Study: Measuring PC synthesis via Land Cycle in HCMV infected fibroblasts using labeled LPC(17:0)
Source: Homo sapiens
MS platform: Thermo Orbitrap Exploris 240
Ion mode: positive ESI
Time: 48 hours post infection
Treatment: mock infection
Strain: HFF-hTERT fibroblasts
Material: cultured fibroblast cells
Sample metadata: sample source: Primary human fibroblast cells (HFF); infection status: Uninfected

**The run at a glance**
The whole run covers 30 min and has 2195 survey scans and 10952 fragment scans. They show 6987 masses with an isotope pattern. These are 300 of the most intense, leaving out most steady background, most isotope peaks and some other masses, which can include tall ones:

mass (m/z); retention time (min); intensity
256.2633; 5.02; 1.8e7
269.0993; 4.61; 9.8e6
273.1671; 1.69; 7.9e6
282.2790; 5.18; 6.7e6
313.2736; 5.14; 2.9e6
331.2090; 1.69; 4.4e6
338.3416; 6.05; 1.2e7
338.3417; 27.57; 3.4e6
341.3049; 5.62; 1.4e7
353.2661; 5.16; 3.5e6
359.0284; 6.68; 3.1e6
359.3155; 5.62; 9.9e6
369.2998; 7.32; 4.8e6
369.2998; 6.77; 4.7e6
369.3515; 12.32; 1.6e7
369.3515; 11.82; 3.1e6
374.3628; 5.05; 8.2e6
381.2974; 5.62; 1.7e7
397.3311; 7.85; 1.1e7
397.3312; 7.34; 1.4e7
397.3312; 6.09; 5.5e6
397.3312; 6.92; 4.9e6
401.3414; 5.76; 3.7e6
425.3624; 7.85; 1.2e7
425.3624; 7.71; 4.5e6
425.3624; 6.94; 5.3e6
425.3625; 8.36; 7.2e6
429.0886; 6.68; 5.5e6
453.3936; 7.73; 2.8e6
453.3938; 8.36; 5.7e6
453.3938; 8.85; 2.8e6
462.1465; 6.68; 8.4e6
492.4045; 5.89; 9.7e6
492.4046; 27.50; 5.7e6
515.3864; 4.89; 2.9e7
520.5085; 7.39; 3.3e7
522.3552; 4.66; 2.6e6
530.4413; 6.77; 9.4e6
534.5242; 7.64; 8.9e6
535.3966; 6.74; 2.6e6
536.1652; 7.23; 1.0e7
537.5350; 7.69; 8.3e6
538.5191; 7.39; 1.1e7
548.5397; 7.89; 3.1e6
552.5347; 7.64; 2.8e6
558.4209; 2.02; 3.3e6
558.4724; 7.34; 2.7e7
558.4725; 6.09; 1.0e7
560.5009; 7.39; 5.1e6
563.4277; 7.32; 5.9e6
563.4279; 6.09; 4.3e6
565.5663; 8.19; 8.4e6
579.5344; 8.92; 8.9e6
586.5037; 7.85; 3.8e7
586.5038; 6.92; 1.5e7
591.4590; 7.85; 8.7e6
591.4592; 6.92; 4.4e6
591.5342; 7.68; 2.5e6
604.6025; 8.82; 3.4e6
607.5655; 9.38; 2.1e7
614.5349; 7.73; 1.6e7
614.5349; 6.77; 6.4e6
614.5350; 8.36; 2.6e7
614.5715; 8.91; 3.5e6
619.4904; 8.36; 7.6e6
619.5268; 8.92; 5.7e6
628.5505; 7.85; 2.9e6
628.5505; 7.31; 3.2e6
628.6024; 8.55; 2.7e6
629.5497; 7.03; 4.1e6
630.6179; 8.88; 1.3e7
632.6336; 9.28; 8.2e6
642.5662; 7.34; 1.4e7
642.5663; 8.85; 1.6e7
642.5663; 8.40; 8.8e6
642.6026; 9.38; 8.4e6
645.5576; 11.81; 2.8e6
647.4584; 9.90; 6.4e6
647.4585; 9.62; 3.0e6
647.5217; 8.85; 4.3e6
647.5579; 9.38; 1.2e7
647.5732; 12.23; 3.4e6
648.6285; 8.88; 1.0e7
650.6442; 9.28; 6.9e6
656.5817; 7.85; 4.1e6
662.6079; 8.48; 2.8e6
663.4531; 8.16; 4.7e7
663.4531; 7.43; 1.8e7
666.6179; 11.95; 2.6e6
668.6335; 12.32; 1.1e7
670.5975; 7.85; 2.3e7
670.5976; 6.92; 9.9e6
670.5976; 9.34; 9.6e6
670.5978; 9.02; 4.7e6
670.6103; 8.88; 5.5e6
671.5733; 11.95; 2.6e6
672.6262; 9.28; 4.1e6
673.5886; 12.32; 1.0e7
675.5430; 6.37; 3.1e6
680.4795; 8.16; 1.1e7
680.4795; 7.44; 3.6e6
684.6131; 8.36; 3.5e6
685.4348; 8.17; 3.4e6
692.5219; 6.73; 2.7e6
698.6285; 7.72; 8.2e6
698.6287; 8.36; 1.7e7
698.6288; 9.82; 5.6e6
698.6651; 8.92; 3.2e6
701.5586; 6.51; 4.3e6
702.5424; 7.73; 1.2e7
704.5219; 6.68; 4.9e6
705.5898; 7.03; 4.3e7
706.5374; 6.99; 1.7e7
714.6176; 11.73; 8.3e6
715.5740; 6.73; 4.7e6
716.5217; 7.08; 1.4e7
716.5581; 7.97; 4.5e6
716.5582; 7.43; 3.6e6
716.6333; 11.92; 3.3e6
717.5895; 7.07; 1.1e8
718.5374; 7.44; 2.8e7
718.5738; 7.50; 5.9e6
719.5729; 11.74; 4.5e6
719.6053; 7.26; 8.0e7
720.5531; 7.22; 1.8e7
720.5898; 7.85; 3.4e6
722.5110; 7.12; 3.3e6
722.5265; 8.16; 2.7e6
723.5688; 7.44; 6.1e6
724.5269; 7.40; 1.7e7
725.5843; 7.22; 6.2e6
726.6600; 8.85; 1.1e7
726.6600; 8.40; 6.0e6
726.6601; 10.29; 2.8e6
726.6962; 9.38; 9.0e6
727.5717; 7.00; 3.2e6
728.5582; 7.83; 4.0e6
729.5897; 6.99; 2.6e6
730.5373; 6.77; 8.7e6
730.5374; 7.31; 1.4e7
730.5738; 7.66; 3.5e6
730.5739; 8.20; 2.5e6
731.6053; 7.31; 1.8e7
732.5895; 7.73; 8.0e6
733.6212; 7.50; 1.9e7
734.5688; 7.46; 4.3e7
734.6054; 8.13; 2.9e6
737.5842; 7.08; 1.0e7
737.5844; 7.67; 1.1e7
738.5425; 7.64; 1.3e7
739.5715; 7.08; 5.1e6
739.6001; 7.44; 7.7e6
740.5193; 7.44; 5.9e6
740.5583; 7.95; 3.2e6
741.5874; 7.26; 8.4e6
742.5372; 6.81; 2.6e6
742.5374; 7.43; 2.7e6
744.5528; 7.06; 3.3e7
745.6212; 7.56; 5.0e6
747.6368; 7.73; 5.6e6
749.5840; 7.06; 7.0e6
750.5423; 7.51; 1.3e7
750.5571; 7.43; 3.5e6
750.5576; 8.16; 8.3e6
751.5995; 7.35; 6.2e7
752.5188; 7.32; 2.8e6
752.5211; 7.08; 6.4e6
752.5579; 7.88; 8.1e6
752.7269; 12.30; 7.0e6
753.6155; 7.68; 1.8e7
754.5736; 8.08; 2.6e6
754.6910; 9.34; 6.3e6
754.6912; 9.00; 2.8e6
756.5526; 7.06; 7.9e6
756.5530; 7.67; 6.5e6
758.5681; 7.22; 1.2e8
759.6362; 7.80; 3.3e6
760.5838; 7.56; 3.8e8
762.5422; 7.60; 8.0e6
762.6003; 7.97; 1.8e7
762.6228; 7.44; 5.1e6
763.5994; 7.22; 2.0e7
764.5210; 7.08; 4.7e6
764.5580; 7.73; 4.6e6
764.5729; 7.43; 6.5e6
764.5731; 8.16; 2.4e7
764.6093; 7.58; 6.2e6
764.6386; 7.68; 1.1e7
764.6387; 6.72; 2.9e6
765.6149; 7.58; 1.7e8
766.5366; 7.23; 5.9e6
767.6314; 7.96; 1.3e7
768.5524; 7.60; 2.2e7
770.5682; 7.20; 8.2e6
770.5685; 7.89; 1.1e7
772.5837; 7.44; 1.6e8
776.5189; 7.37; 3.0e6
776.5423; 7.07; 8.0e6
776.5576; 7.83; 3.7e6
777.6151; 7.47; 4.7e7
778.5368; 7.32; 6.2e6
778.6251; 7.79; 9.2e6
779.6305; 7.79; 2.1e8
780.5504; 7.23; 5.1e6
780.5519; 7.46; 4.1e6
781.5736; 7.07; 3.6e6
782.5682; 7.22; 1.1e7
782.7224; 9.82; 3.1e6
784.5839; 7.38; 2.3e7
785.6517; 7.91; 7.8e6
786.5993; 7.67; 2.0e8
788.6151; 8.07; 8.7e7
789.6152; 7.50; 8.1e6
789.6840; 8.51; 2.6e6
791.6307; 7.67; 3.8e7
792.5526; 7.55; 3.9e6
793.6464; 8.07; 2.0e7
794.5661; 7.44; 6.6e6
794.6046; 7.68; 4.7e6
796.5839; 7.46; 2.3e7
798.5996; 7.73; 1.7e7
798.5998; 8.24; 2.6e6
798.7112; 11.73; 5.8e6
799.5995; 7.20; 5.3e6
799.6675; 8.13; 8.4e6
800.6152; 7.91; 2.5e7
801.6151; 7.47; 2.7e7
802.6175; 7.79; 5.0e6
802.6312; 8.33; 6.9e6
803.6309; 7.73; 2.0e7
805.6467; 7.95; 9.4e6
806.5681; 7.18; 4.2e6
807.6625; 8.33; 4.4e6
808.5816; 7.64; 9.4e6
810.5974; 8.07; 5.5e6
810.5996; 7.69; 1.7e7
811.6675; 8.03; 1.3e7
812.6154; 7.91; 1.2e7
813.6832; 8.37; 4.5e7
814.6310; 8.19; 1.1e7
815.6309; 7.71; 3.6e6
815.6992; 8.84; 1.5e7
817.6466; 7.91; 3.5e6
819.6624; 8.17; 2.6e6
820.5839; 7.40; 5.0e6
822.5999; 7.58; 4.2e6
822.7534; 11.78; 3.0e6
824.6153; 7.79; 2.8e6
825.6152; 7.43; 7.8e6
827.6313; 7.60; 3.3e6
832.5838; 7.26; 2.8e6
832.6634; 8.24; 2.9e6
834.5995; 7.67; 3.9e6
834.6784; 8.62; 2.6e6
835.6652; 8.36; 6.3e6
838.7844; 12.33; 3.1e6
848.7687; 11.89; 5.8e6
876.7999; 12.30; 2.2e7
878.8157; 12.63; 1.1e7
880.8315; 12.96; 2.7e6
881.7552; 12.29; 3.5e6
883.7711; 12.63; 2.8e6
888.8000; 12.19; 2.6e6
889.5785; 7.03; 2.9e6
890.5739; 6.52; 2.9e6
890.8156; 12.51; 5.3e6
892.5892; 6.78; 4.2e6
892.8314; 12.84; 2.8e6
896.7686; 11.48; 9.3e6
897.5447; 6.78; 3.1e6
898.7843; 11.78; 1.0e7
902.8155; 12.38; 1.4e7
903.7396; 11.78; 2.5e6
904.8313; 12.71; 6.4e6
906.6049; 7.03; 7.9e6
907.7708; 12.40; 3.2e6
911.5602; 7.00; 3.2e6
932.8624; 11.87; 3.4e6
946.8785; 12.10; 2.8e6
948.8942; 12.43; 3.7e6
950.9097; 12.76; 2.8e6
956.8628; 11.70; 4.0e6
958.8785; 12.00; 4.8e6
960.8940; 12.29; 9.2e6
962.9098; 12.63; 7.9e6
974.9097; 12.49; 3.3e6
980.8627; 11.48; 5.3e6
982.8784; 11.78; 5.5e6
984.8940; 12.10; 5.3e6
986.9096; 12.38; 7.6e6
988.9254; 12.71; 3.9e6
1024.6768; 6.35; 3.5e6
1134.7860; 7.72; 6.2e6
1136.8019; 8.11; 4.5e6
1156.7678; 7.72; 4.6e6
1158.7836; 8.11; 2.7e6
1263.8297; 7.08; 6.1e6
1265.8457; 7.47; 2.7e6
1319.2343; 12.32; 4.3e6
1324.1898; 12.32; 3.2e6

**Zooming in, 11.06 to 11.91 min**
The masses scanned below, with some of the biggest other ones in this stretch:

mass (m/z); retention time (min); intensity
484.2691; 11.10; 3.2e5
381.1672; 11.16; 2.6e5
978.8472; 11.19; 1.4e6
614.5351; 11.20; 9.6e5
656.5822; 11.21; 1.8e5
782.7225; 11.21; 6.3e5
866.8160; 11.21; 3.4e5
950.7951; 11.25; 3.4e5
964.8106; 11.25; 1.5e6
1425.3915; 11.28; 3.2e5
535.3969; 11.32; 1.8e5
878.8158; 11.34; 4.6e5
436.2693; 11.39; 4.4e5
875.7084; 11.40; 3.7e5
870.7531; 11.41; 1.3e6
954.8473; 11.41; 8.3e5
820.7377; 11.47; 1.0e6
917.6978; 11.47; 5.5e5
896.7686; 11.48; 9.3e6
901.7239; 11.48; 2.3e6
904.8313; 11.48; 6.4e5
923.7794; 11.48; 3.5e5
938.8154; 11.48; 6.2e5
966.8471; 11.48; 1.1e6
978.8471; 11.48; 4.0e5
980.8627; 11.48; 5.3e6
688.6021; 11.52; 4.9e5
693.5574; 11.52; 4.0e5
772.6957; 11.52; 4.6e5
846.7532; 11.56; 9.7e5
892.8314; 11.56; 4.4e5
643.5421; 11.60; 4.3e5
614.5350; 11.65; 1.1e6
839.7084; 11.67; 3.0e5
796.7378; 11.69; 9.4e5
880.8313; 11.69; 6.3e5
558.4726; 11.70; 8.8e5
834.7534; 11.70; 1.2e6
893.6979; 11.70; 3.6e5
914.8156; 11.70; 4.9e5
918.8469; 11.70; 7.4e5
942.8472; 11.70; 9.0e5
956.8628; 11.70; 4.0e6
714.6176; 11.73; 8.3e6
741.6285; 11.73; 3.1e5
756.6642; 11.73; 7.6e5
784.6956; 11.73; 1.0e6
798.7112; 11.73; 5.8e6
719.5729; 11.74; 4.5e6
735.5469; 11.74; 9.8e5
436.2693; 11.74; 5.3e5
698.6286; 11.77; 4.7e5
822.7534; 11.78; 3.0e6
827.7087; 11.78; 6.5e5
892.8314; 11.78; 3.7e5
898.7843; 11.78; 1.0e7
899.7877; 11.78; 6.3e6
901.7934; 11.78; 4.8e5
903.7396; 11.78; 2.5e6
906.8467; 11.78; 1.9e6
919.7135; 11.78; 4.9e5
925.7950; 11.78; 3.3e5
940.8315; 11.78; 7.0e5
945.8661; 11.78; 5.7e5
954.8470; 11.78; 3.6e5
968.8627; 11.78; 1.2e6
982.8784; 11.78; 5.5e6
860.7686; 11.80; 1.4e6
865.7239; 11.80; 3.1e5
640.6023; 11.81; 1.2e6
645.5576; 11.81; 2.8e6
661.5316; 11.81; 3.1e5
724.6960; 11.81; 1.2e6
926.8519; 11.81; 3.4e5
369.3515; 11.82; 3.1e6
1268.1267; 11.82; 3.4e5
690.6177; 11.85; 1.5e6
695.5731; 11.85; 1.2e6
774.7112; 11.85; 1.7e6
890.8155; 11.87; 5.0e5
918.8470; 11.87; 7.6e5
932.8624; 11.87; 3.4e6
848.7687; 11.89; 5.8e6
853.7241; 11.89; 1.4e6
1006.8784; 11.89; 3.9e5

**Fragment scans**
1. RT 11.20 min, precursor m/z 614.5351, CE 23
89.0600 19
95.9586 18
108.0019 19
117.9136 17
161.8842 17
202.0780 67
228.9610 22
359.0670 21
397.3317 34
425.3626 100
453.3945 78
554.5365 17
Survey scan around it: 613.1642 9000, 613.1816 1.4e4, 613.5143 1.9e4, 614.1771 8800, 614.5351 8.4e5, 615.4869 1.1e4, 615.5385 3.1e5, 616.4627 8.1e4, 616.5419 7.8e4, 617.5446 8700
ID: Tentative composition C36H72NO6+.
Assigned peaks: m/z 453.3945 C28H53O4+; m/z 425.3626 C26H49O4+; m/z 397.3317 C24H45O4+

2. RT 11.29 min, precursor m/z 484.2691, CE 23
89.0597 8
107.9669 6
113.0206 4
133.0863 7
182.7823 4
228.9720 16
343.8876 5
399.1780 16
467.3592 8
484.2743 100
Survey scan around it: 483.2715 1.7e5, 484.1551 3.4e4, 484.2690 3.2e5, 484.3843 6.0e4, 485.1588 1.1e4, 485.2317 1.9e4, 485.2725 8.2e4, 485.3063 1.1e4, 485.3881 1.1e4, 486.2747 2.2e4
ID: Unassigned.

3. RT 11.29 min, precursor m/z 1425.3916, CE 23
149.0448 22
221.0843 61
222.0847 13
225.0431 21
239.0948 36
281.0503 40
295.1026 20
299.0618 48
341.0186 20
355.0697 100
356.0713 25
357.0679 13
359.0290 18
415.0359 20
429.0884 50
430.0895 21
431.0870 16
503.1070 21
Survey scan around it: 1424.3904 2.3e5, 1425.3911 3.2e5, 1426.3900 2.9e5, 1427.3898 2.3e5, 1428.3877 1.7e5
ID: No confident match or formula.

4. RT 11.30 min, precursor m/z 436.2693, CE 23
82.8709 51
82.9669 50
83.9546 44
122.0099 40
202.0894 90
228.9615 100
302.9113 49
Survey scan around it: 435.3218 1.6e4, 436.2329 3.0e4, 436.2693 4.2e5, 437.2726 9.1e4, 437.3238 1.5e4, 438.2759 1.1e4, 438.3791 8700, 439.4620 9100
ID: Tentative composition C24H38NO6+. This scan alone may not settle the call. Much of the strong signal is not assigned to this ion.

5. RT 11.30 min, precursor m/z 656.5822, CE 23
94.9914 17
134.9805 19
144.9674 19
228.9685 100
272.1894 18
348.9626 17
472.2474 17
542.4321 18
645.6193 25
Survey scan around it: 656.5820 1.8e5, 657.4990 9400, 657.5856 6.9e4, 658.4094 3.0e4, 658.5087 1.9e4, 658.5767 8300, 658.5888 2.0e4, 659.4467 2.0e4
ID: Tentative composition C39H78NO6+. This scan alone may not settle the call. Much of the strong signal is not assigned to this ion.

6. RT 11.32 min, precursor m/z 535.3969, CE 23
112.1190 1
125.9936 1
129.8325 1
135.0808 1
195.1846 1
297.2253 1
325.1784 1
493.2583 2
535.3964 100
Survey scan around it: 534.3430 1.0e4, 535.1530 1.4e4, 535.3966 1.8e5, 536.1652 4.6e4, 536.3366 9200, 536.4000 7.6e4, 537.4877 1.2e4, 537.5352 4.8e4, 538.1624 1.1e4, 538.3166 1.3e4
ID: Tentative composition C30H56NaO6+. This ion alone may not settle the call.

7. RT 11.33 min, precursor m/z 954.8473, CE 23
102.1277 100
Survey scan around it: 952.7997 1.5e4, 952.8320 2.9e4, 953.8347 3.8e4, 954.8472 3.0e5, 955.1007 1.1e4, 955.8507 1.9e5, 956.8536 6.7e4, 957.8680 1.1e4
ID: Tentative composition C61H112NO6+. (p = 0.72)

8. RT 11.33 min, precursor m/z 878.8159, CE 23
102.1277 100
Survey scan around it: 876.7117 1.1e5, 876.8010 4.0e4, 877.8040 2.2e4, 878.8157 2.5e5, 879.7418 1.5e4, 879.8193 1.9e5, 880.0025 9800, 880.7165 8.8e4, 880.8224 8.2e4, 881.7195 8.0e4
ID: Tentative composition C55H108NO6+. (p = 0.79)

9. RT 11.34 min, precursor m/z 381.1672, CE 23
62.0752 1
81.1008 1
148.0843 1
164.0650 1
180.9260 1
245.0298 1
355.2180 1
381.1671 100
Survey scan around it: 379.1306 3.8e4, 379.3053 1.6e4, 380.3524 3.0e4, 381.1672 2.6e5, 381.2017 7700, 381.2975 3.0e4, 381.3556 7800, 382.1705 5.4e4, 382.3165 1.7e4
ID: Tentative composition C21H26NaO5+. This scan alone may not settle the call.

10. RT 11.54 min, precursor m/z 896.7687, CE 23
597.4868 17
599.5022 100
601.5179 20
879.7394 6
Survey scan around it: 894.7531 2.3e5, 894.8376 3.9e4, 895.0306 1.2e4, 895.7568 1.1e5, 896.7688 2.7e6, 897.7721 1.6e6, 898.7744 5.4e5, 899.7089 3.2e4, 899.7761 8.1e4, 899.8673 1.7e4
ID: Level 3: TG 54:6 | C57H98O6 | [M+NH4]+. Sum composition; the individual chains are not resolved.
Assigned peaks: m/z 601.5179 C39H69O4+; m/z 599.5022 C39H67O4+; m/z 597.4868 C39H65O4+

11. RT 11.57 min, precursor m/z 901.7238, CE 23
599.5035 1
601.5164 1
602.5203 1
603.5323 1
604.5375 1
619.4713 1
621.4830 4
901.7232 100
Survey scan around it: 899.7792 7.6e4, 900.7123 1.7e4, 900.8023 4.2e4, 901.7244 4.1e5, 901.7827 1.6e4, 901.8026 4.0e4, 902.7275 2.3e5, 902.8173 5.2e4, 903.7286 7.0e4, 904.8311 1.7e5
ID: Elutes with scan 10, and together they fit one molecule, C57H98O6, as [M+NH4]+ there and [M+Na]+ here. So this ion is probably C57H98NaO6+.
Assigned peaks: m/z 901.7232 C57H98NaO6+ precursor; m/z 621.4830 C39H66NaO4+; m/z 603.5323 C37H72NaO4+; m/z 601.5164 C37H70NaO4+; m/z 599.5035 C39H67O4+

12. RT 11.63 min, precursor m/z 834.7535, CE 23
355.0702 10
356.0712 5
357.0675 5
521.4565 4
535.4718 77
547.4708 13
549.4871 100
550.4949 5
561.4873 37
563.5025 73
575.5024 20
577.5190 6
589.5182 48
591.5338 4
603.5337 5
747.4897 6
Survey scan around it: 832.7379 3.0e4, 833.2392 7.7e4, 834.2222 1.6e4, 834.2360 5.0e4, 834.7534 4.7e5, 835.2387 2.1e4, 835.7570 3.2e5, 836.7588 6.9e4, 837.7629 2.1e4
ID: Level 3: TG 49:2 | C52H96O6 | [M+NH4]+. Sum composition; the individual chains are not resolved.
Assigned peaks: m/z 603.5337 C39H71O4+; m/z 591.5338 C38H71O4+; m/z 589.5182 C38H69O4+; m/z 577.5190 C37H69O4+; m/z 575.5024 C37H67O4+; m/z 563.5025 C36H67O4+; m/z 561.4873 C36H65O4+; m/z 549.4871 C35H65O4+; m/z 547.4708 C35H63O4+; m/z 535.4718 C34H63O4+; m/z 521.4565 C33H61O4+

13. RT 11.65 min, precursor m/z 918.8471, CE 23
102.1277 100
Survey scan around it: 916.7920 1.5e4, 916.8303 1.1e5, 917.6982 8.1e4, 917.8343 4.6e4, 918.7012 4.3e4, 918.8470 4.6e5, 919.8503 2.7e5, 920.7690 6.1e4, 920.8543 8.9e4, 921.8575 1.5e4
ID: Tentative composition C58H112NO6+. (p = 0.83)

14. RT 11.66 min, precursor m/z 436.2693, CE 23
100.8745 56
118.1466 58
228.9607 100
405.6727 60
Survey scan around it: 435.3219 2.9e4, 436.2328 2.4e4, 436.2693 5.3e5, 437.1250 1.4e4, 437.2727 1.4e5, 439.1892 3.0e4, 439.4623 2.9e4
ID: Tentative composition C24H38NO6+. This scan alone may not settle the call. Much of the strong signal is not assigned to this ion.

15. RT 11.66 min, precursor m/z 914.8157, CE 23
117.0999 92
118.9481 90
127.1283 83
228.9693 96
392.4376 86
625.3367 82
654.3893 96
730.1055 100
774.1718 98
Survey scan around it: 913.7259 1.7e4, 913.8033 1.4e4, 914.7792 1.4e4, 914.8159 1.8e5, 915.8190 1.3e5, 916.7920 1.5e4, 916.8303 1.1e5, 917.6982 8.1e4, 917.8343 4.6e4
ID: Tentative composition C58H108NO6+.

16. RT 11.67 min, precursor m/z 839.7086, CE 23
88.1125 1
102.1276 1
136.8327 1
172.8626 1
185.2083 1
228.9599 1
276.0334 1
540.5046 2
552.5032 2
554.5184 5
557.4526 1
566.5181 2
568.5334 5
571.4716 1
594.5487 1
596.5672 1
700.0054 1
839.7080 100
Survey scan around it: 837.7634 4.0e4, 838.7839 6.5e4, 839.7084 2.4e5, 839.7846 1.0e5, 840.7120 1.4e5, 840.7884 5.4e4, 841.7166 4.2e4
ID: Appears at about the same time as scan 12, and the two masses fit one molecule, C52H96O6, as [M+NH4]+ there and [M+Na]+ here. So this ion is probably C52H96NaO6+.

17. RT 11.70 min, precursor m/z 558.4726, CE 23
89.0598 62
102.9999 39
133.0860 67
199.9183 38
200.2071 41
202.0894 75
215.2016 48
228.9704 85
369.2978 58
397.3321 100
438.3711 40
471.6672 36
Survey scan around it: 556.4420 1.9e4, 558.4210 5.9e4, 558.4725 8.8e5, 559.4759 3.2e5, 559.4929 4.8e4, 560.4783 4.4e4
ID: Tentative composition C32H64NO6+.

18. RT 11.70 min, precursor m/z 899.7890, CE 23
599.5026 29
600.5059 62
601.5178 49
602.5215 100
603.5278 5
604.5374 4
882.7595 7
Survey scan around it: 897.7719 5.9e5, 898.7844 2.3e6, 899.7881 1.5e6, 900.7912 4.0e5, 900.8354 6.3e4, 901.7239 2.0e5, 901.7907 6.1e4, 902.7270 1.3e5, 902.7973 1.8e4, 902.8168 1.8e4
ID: The ion is C57H104NO6+. What was isolated is the M+1 isotope of that ion.

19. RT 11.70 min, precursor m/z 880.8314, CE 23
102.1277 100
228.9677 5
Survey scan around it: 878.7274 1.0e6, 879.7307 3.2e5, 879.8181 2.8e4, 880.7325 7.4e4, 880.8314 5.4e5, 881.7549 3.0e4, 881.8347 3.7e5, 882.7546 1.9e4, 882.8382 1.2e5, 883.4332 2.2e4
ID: Tentative composition C55H110NO6+. This scan alone may not settle the call. (p = 0.89)

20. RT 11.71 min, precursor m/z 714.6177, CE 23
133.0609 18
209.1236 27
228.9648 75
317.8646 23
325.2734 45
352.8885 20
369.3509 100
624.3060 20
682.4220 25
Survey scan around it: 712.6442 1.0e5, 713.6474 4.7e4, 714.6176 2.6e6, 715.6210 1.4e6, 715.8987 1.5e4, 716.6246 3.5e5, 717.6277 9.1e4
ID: CE 22:6, C49H76O2, [M+NH4]+; cholesteryl ester by its class-specific fragments. Double-bond position and branching are not determined.
Assigned peaks: m/z 369.3509 C27H45+

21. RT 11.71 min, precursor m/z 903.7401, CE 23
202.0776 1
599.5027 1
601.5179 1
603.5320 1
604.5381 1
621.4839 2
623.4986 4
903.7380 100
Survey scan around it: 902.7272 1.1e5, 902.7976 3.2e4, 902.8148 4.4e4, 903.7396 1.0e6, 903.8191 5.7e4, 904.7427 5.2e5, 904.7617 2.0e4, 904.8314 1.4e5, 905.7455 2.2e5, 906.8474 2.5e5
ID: Tentative composition C57H100NaO6+. (p = 0.84).
Assigned peaks: m/z 903.7380 C57H100NaO6+ precursor; m/z 621.4839 C39H66NaO4+; m/z 603.5320 C37H72NaO4+; m/z 202.0776 C16H10+•

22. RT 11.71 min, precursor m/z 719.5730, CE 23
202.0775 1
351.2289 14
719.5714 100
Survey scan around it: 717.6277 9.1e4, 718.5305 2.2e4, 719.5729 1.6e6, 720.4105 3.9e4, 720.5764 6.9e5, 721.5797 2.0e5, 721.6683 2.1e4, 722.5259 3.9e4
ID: Appears at about the same time as scan 20, and the two masses fit one molecule, C49H76O2, as [M+NH4]+ there and [M+Na]+ here. Likely the lipid CE 22:6 (C49H76O2, [M+Na]+). This ion alone may not settle the call. (p = 0.71).
Assigned peaks: m/z 719.5714 C49H76NaO2+ precursor; m/z 351.2289 C22H32NaO2+

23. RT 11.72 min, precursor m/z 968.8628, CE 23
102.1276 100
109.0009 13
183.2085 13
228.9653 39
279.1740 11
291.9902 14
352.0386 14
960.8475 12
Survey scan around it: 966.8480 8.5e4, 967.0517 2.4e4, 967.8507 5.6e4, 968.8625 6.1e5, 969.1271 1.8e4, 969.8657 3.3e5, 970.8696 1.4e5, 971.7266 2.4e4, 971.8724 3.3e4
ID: Tentative composition C62H114NO6+. (p = 0.83).
Assigned peaks: m/z 279.1740 C20H23O+

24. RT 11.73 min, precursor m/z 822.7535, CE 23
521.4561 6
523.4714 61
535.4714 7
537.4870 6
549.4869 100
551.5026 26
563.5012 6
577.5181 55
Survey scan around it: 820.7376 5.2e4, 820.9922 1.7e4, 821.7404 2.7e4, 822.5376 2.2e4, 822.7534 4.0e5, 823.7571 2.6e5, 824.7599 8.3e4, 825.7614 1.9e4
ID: Lipid: TG 48:1 (C51H96O6, [M+NH4]+). Only the total of carbons and double bonds is known.
Assigned peaks: m/z 577.5181 C37H69O4+; m/z 551.5026 C35H67O4+; m/z 549.4869 C35H65O4+; m/z 537.4870 C34H65O4+; m/z 535.4714 C34H63O4+; m/z 523.4714 C33H63O4+; m/z 521.4561 C33H61O4+

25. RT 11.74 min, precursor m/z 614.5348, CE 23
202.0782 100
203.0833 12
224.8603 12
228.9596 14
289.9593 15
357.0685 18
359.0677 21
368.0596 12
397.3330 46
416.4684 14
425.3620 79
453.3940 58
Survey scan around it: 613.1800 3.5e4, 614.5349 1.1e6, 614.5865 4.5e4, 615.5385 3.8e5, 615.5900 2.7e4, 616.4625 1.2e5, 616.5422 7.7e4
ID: The ion is C36H72NO6+.

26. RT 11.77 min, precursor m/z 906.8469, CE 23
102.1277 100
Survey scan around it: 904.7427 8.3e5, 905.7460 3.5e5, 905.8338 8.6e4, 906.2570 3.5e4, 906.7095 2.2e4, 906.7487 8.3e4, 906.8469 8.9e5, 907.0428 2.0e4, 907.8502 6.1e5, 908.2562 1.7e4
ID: Tentative composition C57H112NO6+. (p = 0.82)

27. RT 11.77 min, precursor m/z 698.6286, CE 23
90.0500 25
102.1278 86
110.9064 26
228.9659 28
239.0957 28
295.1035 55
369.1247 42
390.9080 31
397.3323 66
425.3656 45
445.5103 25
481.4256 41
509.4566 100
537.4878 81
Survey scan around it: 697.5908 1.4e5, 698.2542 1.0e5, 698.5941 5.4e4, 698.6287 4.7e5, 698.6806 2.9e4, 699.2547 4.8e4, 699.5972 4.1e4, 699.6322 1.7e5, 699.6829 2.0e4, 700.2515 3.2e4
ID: The ion is C42H84NO6+. This scan alone may not settle the call. (p = 0.98).
Assigned peaks: m/z 537.4878 C34H65O4+; m/z 509.4566 C32H61O4+; m/z 481.4256 C30H57O4+; m/z 397.3323 C24H45O4+

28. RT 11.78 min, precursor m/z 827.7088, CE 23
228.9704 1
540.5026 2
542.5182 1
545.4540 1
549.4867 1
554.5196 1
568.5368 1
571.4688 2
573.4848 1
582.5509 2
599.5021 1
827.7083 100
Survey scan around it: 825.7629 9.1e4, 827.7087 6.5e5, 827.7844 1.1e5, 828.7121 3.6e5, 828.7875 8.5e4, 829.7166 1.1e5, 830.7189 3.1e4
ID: Appears at about the same time as scan 24, and together they fit one molecule, C51H96O6, as [M+NH4]+ there and [M+Na]+ here. That would make the ion C51H96NaO6+.

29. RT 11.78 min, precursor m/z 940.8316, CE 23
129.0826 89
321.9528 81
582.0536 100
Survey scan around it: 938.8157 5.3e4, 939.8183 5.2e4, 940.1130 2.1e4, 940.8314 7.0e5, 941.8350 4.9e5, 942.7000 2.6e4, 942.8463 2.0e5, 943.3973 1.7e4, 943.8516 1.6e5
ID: Tentative composition C60H110NO6+.

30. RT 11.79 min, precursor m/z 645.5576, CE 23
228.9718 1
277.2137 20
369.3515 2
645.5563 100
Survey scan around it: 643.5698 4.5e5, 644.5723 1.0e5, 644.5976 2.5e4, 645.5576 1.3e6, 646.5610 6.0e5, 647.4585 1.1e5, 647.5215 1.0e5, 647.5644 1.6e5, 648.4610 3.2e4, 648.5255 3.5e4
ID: Tentatively the lipid CE 16:1 (C43H74O2, [M+Na]+). This ion alone may not settle the call. (p = 0.69).
Assigned peaks: m/z 645.5563 C43H74NaO2+ precursor; m/z 369.3515 C27H45+; m/z 277.2137 C16H30NaO2+

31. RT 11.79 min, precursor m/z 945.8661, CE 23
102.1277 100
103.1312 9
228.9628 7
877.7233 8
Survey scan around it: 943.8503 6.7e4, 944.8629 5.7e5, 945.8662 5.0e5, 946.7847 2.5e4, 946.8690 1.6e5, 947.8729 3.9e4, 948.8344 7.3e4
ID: Tentative composition C60H114NO6+. What was isolated is the M+1 isotope of that ion. (p = 0.84)

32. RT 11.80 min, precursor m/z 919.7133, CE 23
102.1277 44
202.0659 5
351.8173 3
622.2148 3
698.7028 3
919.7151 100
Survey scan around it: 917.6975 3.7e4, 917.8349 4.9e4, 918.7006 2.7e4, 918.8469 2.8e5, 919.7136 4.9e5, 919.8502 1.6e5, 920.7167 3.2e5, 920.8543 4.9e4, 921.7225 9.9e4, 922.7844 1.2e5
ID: Elutes with scan 21, and together they fit one molecule, C57H100O6, as [M+Na]+ there and [M+K]+ here. That would make the ion C57H100KO6+.

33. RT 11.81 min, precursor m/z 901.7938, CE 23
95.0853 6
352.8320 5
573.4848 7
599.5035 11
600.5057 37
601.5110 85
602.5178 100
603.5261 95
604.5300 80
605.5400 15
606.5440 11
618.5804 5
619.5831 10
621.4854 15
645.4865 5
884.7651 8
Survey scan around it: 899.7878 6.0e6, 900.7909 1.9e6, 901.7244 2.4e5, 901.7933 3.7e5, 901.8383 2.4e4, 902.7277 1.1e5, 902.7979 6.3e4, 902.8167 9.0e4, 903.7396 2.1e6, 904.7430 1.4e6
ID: The ion is C56H105N2O6+. This ion alone may not settle the call.

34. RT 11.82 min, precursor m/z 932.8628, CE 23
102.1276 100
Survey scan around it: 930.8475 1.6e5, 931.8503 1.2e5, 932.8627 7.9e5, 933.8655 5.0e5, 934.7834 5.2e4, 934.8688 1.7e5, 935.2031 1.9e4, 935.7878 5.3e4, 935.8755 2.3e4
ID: The ion is C59H114NO6+. This scan alone may not settle the call. (p = 0.92)

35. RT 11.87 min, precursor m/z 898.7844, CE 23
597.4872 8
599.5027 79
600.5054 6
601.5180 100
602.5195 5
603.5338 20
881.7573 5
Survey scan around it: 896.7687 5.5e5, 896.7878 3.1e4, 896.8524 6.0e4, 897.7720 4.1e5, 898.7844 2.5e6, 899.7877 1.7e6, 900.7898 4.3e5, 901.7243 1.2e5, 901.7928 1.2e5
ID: Appears at about the same time as scan 21, and the two masses fit one molecule, C57H100O6, as [M+Na]+ there and [M+NH4]+ here. Level 3: TG 54:5 | C57H100O6 | [M+NH4]+.
Assigned peaks: m/z 881.7573 C57H101O6+ (loss of NH3); m/z 603.5338 C39H71O4+; m/z 601.5180 C39H69O4+; m/z 599.5027 C39H67O4+; m/z 597.4872 C39H65O4+

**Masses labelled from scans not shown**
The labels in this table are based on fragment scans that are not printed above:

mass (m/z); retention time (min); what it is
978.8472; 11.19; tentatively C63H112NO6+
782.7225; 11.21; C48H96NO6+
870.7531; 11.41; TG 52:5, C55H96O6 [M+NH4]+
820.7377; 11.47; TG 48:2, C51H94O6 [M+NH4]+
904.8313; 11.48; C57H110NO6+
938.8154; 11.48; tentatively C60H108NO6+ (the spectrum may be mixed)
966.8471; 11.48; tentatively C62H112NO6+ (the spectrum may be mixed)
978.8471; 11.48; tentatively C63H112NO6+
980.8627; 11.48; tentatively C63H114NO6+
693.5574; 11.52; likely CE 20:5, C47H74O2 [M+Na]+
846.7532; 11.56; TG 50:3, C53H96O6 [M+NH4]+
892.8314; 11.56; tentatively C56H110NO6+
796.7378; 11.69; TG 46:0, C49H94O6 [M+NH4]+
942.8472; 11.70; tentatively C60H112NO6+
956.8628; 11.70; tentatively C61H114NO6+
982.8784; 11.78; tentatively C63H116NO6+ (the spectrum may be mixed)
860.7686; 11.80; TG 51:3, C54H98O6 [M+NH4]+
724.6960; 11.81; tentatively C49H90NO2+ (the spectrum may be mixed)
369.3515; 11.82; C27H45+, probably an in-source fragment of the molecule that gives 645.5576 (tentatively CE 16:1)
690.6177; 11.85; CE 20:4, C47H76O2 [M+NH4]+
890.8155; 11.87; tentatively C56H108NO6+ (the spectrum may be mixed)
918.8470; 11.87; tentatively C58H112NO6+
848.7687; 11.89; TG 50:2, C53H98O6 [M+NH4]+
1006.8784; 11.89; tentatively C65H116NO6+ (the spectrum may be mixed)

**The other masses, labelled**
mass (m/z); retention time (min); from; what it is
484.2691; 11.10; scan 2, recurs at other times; unknown (perhaps background, or a peak's tail)
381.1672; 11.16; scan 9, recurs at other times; tentatively C21H26NaO5+ (perhaps background, or a peak's tail)
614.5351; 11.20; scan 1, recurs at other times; tentatively C36H72NO6+ (perhaps background, or a peak's tail)
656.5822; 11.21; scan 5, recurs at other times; tentatively C39H78NO6+ (the spectrum may be mixed) (perhaps background, or a peak's tail)
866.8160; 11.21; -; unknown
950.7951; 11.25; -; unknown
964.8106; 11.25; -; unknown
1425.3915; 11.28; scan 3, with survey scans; probably an isotope peak of 1424.3906
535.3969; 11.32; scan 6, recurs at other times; tentatively C30H56NaO6+ (perhaps background, or a peak's tail)
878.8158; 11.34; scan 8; tentatively C55H108NO6+
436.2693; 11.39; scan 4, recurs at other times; tentatively C24H38NO6+ (the spectrum may be mixed) (perhaps background, or a peak's tail)
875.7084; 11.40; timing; probably [M+Na]+ of the molecule that gives 870.7531 (TG 52:5)
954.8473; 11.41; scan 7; tentatively C61H112NO6+
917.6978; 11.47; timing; probably [M+K]+ of the molecule that gives 896.7686 (TG 54:6)
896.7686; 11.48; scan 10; TG 54:6, C57H98O6 [M+NH4]+
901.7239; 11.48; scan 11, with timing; probably [M+Na]+ of the molecule that gives 896.7686 (TG 54:6)
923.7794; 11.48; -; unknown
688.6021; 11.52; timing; probably [M+NH4]+ of the molecule that gives 693.5574 (likely CE 20:5)
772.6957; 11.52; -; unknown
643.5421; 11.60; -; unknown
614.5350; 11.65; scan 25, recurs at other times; probably C36H72NO6+ (perhaps background, or a peak's tail)
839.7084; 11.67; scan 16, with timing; probably [M+Na]+ of the molecule that gives 834.7534 (TG 49:2)
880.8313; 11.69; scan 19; tentatively C55H110NO6+
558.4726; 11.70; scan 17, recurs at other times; tentatively C32H64NO6+ (perhaps background, or a peak's tail)
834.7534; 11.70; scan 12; TG 49:2, C52H96O6 [M+NH4]+
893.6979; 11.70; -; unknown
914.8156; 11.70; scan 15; tentatively C58H108NO6+
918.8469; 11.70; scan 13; tentatively C58H112NO6+
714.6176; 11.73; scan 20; CE 22:6, C49H76O2 [M+NH4]+
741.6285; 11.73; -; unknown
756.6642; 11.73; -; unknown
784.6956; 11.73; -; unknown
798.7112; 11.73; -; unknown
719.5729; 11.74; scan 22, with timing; probably [M+Na]+ of the molecule that gives 714.6176 (CE 22:6)
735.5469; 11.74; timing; probably [M+K]+ of the molecule that gives 714.6176 (CE 22:6)
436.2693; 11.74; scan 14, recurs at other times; tentatively C24H38NO6+ (the spectrum may be mixed) (perhaps background, or a peak's tail)
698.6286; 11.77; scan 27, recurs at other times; probably C42H84NO6+ (perhaps background, or a peak's tail)
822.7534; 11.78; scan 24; TG 48:1, C51H96O6 [M+NH4]+
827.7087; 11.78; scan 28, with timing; probably [M+Na]+ of the molecule that gives 822.7534 (TG 48:1)
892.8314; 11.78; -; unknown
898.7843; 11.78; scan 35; TG 54:5, C57H100O6 [M+NH4]+
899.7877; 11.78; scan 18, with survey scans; probably an isotope peak of 898.7843
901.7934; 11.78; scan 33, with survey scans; probably an isotope peak of 898.7843, and not the ion that its scan alone suggests
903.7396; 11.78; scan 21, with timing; probably [M+Na]+ of the molecule that gives 898.7843 (TG 54:5)
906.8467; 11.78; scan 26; tentatively C57H112NO6+
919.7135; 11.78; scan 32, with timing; probably [M+K]+ of the molecule that gives 898.7843 (TG 54:5)
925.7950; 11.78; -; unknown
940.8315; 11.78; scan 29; tentatively C60H110NO6+
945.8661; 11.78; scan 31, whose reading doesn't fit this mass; unknown
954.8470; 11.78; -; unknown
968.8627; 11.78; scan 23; tentatively C62H114NO6+
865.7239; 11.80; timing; probably [M+Na]+ of the molecule that gives 860.7686 (TG 51:3)
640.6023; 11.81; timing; probably [M+NH4]+ of the molecule that gives 645.5576 (tentatively CE 16:1)
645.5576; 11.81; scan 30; tentatively CE 16:1, C43H74O2 [M+Na]+
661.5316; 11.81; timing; probably [M+K]+ of the molecule that gives 645.5576 (tentatively CE 16:1)
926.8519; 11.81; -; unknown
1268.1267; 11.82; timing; probably [2M+Na]+ of the molecule that gives 645.5576 (tentatively CE 16:1)
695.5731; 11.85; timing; probably [M+Na]+ of the molecule that gives 690.6177 (CE 20:4)
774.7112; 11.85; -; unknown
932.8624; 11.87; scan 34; probably C59H114NO6+
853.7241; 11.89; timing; probably [M+Na]+ of the molecule that gives 848.7687 (TG 50:2)

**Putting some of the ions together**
- At 11.41 min, 2 masses probably come from one molecule, TG 52:5 (C55H96O6): 870.7531 [M+NH4]+ and 875.7084 [M+Na]+.
- At 11.48 min, 3 masses probably come from one molecule, TG 54:6 (C57H98O6): 896.7686 [M+NH4]+, 901.7239 [M+Na]+ and 917.6978 [M+K]+.
- At 11.52 min, 2 masses probably come from one molecule, likely CE 20:5 (C47H74O2): 693.5574 [M+Na]+ and 688.6021 [M+NH4]+.
- At 11.70 min, 2 masses probably come from one molecule, TG 49:2 (C52H96O6): 834.7534 [M+NH4]+ and 839.7084 [M+Na]+.
- At 11.73 min, 3 masses probably come from one molecule, CE 22:6 (C49H76O2): 714.6176 [M+NH4]+, 719.5729 [M+Na]+ and 735.5469 [M+K]+.
- At 11.78 min, 3 masses probably come from one molecule, TG 54:5 (C57H100O6): 898.7843 [M+NH4]+, 903.7396 [M+Na]+ and 919.7135 [M+K]+.
- At 11.78 min, 2 masses probably come from one molecule, TG 48:1 (C51H96O6): 822.7534 [M+NH4]+ and 827.7087 [M+Na]+.
- At 11.80 min, 2 masses probably come from one molecule, TG 51:3 (C54H98O6): 860.7686 [M+NH4]+ and 865.7239 [M+Na]+.
- At 11.81 min, 5 masses probably come from one molecule, tentatively CE 16:1 (C43H74O2): 645.5576 [M+Na]+, 640.6023 [M+NH4]+, 661.5316 [M+K]+, 1268.1267 [2M+Na]+ and 369.3515 fragment.
- At 11.85 min, 2 masses probably come from one molecule, CE 20:4 (C47H76O2): 690.6177 [M+NH4]+ and 695.5731 [M+Na]+.
- At 11.89 min, 2 masses probably come from one molecule, TG 50:2 (C53H98O6): 848.7687 [M+NH4]+ and 853.7241 [M+Na]+.